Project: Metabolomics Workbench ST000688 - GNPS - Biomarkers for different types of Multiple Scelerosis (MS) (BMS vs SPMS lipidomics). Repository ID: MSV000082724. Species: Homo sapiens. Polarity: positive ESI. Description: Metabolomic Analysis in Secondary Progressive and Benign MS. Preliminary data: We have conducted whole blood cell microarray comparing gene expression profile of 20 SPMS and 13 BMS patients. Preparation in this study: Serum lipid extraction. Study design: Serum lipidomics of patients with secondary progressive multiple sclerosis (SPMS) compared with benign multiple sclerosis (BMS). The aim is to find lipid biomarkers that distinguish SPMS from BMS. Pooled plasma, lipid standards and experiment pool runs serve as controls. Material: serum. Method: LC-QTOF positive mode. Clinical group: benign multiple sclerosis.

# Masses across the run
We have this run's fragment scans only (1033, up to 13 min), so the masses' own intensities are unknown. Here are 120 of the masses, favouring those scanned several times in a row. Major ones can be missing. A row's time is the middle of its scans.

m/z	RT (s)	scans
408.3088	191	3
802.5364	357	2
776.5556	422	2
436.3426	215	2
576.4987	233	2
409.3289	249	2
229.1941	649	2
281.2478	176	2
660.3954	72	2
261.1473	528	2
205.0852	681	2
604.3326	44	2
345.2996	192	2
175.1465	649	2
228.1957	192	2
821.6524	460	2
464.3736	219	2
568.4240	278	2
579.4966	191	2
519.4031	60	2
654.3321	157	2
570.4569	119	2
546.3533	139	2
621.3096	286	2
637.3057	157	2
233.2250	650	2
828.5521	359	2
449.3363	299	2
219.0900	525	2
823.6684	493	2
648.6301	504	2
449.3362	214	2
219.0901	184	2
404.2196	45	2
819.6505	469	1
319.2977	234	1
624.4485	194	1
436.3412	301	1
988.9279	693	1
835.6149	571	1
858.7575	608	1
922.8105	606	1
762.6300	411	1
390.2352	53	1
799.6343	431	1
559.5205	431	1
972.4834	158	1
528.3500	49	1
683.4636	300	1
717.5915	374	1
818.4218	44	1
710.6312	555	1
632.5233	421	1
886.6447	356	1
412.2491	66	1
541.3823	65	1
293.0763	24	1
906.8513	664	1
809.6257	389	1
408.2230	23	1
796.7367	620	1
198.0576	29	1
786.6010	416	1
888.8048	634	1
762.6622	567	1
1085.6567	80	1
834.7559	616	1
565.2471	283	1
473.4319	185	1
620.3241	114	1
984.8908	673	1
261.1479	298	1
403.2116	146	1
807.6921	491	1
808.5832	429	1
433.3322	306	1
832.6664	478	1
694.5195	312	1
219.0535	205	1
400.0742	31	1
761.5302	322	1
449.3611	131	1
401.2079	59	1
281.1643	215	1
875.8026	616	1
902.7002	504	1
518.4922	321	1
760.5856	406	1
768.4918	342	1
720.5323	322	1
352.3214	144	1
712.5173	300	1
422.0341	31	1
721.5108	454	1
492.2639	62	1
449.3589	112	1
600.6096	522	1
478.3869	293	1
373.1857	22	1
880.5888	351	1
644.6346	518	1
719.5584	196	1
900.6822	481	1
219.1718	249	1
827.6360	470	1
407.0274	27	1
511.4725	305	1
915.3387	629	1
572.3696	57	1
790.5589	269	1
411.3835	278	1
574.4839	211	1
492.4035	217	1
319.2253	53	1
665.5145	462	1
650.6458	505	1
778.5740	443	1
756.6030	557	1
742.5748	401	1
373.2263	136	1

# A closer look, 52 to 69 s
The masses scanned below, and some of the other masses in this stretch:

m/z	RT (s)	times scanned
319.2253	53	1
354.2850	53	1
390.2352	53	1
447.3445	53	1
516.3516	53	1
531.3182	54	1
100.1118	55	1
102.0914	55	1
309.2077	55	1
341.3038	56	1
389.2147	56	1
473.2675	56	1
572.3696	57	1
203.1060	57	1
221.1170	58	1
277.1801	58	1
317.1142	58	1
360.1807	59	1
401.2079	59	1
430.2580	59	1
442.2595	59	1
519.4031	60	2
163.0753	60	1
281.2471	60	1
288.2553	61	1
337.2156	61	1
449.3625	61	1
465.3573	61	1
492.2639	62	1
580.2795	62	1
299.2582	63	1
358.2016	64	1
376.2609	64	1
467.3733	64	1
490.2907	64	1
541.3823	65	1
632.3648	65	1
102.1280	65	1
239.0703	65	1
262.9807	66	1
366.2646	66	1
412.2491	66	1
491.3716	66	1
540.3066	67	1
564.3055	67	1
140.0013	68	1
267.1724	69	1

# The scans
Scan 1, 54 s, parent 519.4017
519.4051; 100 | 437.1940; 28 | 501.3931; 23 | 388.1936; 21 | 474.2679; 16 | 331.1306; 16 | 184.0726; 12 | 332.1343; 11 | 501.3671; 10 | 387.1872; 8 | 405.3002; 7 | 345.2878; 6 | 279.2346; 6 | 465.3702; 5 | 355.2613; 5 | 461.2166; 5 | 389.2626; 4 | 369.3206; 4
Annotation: Neutral losses: 3 H2O to 465.3702. Formula: undetermined. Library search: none.

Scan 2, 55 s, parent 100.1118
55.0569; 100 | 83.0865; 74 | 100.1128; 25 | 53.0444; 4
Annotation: Ion formula C6H14N+; adduct and structure open. This scan alone may not settle the call. Much of the strong signal is not assigned to this ion.

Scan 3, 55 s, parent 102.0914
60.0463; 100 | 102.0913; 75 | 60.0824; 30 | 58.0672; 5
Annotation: Tentative composition C5H12NO+.

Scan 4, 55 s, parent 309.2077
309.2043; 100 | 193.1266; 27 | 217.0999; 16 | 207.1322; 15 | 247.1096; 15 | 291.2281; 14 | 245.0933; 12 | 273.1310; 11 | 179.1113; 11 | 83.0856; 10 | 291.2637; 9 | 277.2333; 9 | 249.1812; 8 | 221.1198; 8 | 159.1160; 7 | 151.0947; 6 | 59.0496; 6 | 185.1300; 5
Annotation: By mass alone: 159.1160 C12H15+, 83.0856 C6H11+, 59.0496 C3H7O+. Formula: undetermined. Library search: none.

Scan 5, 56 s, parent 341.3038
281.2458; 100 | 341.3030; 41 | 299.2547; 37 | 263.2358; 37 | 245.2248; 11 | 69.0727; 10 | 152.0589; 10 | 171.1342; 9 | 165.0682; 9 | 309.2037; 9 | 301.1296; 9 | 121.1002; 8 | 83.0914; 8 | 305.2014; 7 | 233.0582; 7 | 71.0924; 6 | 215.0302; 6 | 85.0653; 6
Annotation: Neutral losses: C3H6 to 299.2547. By mass alone: 85.0653 C5H9O+. Formula: undetermined. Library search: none.

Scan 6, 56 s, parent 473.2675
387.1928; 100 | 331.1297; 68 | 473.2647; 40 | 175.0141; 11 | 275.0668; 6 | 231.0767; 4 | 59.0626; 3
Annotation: Ranked ion formulas (unconfirmed): C24H42O7P+ 0.30. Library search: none.

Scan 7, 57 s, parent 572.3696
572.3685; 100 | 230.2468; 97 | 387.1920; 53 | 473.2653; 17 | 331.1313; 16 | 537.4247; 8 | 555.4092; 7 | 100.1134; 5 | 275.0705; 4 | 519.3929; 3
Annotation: Ranked ion formulas (unconfirmed): C30H55NO7P+ 0.18. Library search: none.

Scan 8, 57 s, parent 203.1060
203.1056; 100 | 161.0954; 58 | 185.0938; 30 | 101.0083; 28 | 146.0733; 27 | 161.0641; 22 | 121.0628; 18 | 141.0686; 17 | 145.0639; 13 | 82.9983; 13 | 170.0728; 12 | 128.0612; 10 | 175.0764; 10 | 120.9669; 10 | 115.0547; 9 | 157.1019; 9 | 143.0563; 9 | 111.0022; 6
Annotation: Neutral losses: H2O to 185.0938, C2H2O to 161.0954. Ion formula C13H15O2+; adduct and structure open. This scan alone may not settle the call.
Candidates for C13H14O2 [M+H]+, with the chance of each: octadecanoyl-[ACP], C=C(C)C1Cc2cc(C(C)=O)ccc2O1: 0.10; 4-methoxy-2a-methyl-7,7a-dihydro-2H-cyclobuta[a]inden-1-one, COc1ccc2c(c1)C1(C)CC(=O)C1C2: 0.04; 6-methoxy-4,4-dimethylnaphthalen-1-one, COc1ccc2c(c1)C(C)(C)C=CC2=O: 0.03; not listed: 0.83

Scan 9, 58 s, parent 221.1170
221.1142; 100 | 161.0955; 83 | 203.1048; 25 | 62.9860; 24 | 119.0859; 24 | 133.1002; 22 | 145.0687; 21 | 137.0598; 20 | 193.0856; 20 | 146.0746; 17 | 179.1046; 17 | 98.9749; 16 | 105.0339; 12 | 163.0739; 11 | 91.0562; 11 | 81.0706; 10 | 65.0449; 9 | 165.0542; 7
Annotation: Neutral losses: H2O to 203.1048, C2H4 to 193.0856, C2H4O2 to 161.0955. By mass alone: 119.0859 C9H11+, 81.0706 C6H9+. Ranked ion formulas (unconfirmed): C13H17O3+ 0.94. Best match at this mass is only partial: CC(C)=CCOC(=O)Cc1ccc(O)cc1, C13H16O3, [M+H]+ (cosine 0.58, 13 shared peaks).

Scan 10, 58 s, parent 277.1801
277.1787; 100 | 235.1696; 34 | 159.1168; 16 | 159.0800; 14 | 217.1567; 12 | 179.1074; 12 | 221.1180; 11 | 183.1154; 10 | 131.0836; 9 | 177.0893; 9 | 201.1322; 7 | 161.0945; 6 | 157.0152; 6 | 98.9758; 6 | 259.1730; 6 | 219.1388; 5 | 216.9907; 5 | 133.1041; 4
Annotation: Ion formula C17H25O3+; adduct and structure open.

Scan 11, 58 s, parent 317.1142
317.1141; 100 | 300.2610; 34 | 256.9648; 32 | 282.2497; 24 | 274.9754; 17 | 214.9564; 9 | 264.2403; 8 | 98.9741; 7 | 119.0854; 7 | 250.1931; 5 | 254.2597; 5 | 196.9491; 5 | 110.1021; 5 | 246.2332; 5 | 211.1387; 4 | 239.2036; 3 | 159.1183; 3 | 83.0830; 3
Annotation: By mass alone: 119.0854 C9H11+. Formula: undetermined. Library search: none.

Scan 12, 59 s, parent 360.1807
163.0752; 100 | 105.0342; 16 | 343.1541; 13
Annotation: Neutral losses: NH3 to 343.1541. [M+NH4]+ of C20H22O5; a weak lead is Di(propylene glycol) dibenzoate, CC(COCC(C)OC(=O)c1ccccc1)OC(=O)c1ccccc1 or something close to it.
Candidates for C20H22O5 [M+NH4]+, with the chance of each: Di(propylene glycol) dibenzoate, CC(COCC(C)OC(=O)c1ccccc1)OC(=O)c1ccccc1: 0.29; 2-(2-benzoyloxypropoxy)propyl benzoate, CC(COC(=O)c1ccccc1)OCC(C)OC(=O)c1ccccc1: 0.10; 2-(1-benzoyloxypropan-2-yloxy)propyl benzoate, CC(COC(=O)c1ccccc1)OC(C)COC(=O)c1ccccc1: 0.08; 3-(3-benzoyloxypropoxy)propyl benzoate, O=C(OCCCOCCCOC(=O)c1ccccc1)c1ccccc1: 0.07; not listed: 0.46

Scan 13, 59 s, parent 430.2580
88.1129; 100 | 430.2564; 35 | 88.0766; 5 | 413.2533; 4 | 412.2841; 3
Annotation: By mass alone: 88.1129 C5H14N+. Ranked ion formulas (unconfirmed): C25H36NO5+ 0.56. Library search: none.

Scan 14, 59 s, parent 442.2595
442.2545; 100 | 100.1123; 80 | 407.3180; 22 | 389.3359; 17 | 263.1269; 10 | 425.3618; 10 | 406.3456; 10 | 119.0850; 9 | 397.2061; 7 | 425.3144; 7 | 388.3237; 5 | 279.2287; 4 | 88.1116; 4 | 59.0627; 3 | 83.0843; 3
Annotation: By mass alone: 119.0850 C9H11+, 100.1123 C6H14N+. Ranked ion formulas (unconfirmed): C26H36NO5+ 0.12. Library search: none.

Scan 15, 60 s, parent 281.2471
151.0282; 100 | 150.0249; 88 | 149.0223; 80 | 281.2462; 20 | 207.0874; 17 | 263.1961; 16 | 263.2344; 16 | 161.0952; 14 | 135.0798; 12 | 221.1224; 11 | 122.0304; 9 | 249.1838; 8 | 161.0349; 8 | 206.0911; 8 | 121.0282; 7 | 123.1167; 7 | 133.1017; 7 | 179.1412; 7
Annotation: Neutral losses: H2O to 263.2344. Ion formula C18H33O2+; adduct and structure open. This ion alone may not settle the call. Much of the strong signal is not assigned to this ion.

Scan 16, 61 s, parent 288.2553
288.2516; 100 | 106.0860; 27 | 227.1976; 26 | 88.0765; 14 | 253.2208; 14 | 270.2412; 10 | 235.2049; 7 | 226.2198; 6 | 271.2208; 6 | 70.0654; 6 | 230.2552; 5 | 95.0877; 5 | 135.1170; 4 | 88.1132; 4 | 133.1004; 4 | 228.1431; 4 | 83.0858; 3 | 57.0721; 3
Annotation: [M+H]+ of C16H33NO3; a weak lead is Lauryl diethanolamide, CCCCCCCCCCCC(=O)N(CCO)CCO or something close to it. This scan alone may not settle the call.

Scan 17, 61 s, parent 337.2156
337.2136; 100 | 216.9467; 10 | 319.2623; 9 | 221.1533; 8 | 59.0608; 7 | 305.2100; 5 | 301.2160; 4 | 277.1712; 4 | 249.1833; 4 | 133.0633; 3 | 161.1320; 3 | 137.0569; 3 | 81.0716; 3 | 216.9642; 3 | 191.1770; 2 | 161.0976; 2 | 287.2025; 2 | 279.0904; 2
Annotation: By mass alone: 161.1320 C12H17+, 59.0608 C2H7N2+. Formula: undetermined. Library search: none.

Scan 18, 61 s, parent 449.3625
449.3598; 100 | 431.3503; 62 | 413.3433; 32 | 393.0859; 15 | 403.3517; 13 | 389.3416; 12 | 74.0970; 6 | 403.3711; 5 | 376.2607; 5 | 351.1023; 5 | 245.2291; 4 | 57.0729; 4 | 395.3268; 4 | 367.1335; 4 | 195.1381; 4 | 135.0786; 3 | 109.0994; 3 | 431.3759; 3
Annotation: Neutral losses: H2O to 431.3503, C2H4O2 to 389.3416. Tentative composition C28H49O4+. This scan alone may not settle the call.

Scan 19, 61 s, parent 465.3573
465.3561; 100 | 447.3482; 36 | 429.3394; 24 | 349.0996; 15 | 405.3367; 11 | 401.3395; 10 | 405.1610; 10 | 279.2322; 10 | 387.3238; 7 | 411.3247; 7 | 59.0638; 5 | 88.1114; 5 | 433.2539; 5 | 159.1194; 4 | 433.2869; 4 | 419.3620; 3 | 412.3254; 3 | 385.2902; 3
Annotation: Neutral losses: 3 H2O to 411.3247, C2H4O2 to 405.3367, CH2O2 + H2O to 401.3395. Tentative composition C28H49O5+. This scan alone may not settle the call.

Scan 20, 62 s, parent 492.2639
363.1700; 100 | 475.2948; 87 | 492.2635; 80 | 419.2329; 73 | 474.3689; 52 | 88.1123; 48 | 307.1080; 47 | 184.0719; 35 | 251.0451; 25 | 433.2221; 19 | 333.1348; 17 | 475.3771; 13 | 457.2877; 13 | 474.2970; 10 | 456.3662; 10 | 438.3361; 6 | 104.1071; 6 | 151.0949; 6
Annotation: By mass alone: 104.1071 C5H14NO+, 88.1123 C5H14N+. Formula: undetermined. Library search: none.

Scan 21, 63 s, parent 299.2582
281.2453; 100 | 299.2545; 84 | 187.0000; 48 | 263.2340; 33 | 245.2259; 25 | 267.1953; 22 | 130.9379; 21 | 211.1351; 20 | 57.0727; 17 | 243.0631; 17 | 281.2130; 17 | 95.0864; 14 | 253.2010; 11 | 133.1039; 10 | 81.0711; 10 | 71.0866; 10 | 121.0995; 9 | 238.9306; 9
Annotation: Neutral losses: H2O to 281.2453, 3 H2O to 245.2259. By mass alone: 95.0864 C7H11+. Formula: undetermined. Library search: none.

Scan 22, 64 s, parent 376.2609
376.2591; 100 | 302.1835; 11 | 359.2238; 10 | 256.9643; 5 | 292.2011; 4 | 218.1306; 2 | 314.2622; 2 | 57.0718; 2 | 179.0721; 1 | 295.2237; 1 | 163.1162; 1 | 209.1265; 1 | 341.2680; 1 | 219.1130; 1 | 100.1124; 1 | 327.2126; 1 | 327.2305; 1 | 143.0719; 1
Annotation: Tentative composition C21H34N3O3+. This spectrum alone may not be enough to confirm it.
Candidates for C21H33N3O3 [M+H]+, with the chance of each: CC(C)(C)C(=O)Nc1cc(NC(=O)C(C)(C)C)cc(NC(=O)C(C)(C)C)c1: 0.24; not listed: 0.76

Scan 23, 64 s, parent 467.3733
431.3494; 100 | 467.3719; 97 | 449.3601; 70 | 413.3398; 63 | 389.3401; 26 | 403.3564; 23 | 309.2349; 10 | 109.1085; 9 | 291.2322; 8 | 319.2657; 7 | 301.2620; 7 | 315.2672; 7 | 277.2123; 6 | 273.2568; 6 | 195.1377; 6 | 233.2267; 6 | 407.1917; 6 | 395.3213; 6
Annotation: Neutral losses: H2O to 449.3601, 2 H2O to 431.3494, 3 H2O to 413.3398, CH2O2 + H2O to 403.3564. Ion formula C28H51O5+; adduct and structure open. This scan alone may not settle the call.

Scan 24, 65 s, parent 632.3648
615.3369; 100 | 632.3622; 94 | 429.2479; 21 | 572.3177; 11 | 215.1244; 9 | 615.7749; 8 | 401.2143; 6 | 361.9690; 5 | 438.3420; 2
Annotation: Ion C31H54NO12+, likely [M+NH4]+ of C31H50O12; structure open.

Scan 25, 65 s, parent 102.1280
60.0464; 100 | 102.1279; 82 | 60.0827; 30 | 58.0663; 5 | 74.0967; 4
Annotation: Tentative composition C6H16N+.

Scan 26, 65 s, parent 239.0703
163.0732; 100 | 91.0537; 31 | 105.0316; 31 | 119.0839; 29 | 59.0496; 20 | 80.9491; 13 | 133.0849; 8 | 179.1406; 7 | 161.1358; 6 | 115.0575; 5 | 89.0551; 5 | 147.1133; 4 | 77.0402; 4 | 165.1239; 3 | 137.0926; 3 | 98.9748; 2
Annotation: Tentative composition C15H11O3+. This spectrum alone may not be enough to confirm it.

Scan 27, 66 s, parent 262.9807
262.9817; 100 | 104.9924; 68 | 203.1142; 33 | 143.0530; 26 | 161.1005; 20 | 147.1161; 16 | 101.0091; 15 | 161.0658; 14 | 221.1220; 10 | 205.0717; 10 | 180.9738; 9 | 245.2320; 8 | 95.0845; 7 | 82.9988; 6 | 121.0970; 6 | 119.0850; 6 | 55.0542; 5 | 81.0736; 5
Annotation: By mass alone: 55.0542 C4H7+. Formula: undetermined. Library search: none.

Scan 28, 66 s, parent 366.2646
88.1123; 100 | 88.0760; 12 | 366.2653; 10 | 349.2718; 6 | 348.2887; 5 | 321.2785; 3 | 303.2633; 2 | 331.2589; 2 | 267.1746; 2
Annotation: Tentative composition C21H36NO4+.

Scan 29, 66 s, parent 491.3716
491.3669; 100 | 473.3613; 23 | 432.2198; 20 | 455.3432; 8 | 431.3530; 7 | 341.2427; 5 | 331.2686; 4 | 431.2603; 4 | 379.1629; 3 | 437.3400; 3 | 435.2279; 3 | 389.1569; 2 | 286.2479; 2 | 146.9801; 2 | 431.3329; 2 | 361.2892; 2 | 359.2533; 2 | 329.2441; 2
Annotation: Neutral losses: H2O to 473.3613, 3 H2O to 437.3400. Formula: undetermined. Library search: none.

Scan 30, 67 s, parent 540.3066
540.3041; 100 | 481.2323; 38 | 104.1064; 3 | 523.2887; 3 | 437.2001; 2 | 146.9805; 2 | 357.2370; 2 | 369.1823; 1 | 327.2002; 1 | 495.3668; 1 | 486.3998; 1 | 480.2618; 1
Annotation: Neutral losses: C3H9N to 481.2323. Ion C26H48NNaO7P+, likely [M+Na]+ of C26H48NO7P; structure open. Likely class: Glycerophospholipids.

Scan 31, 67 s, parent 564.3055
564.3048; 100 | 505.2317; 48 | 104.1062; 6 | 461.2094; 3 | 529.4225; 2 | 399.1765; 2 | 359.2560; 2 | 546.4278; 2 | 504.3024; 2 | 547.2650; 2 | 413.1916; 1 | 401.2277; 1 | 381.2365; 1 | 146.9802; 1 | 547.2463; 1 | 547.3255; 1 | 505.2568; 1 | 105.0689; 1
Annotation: Neutral losses: C3H9N to 505.2317. A weak lead: LPC 20:5, C28H48NO7P, [M+Na]+.

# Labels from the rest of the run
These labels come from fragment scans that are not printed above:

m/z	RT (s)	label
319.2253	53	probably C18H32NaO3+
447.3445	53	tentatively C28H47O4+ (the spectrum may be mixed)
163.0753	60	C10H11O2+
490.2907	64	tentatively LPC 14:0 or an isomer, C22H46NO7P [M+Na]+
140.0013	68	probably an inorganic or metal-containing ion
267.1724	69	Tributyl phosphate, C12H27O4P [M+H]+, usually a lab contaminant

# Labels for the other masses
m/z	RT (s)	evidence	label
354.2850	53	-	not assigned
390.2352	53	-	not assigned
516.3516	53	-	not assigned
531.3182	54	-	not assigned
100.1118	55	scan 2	probably C6H14N+ (the spectrum may be mixed)
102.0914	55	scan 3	tentatively C5H12NO+
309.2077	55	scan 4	not assigned
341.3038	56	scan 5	not assigned
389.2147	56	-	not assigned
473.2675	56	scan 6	not assigned
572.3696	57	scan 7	not assigned
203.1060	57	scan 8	probably C13H15O2+
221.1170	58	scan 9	not assigned
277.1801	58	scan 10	C17H25O3+
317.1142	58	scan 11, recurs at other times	not assigned (perhaps background, or a peak's tail)
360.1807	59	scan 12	tentatively Di(propylene glycol) dibenzoate or an isomer, C20H22O5 [M+NH4]+, usually a lab contaminant
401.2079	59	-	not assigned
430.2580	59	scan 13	not assigned
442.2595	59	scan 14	not assigned
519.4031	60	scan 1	not assigned
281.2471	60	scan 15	probably C18H33O2+ (the spectrum may be mixed)
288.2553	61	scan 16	tentatively Lauryl diethanolamide or an isomer, C16H33NO3 [M+H]+, usually a lab contaminant
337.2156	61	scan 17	not assigned
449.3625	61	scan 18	tentatively C28H49O4+
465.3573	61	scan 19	tentatively C28H49O5+
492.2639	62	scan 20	not assigned
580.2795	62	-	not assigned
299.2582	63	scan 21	not assigned
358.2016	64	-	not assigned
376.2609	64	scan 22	tentatively C21H34N3O3+
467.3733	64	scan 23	probably C28H51O5+
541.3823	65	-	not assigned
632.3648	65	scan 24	probably C31H50O12 [M+NH4]+
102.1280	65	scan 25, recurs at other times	tentatively C6H16N+ (perhaps background, or a peak's tail)
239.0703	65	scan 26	tentatively C15H11O3+
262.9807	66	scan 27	not assigned
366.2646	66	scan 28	tentatively C21H36NO4+
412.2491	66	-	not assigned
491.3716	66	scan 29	not assigned
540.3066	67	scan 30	probably C26H48NO7P [M+Na]+
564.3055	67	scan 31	tentatively LPC 20:5, C28H48NO7P [M+Na]+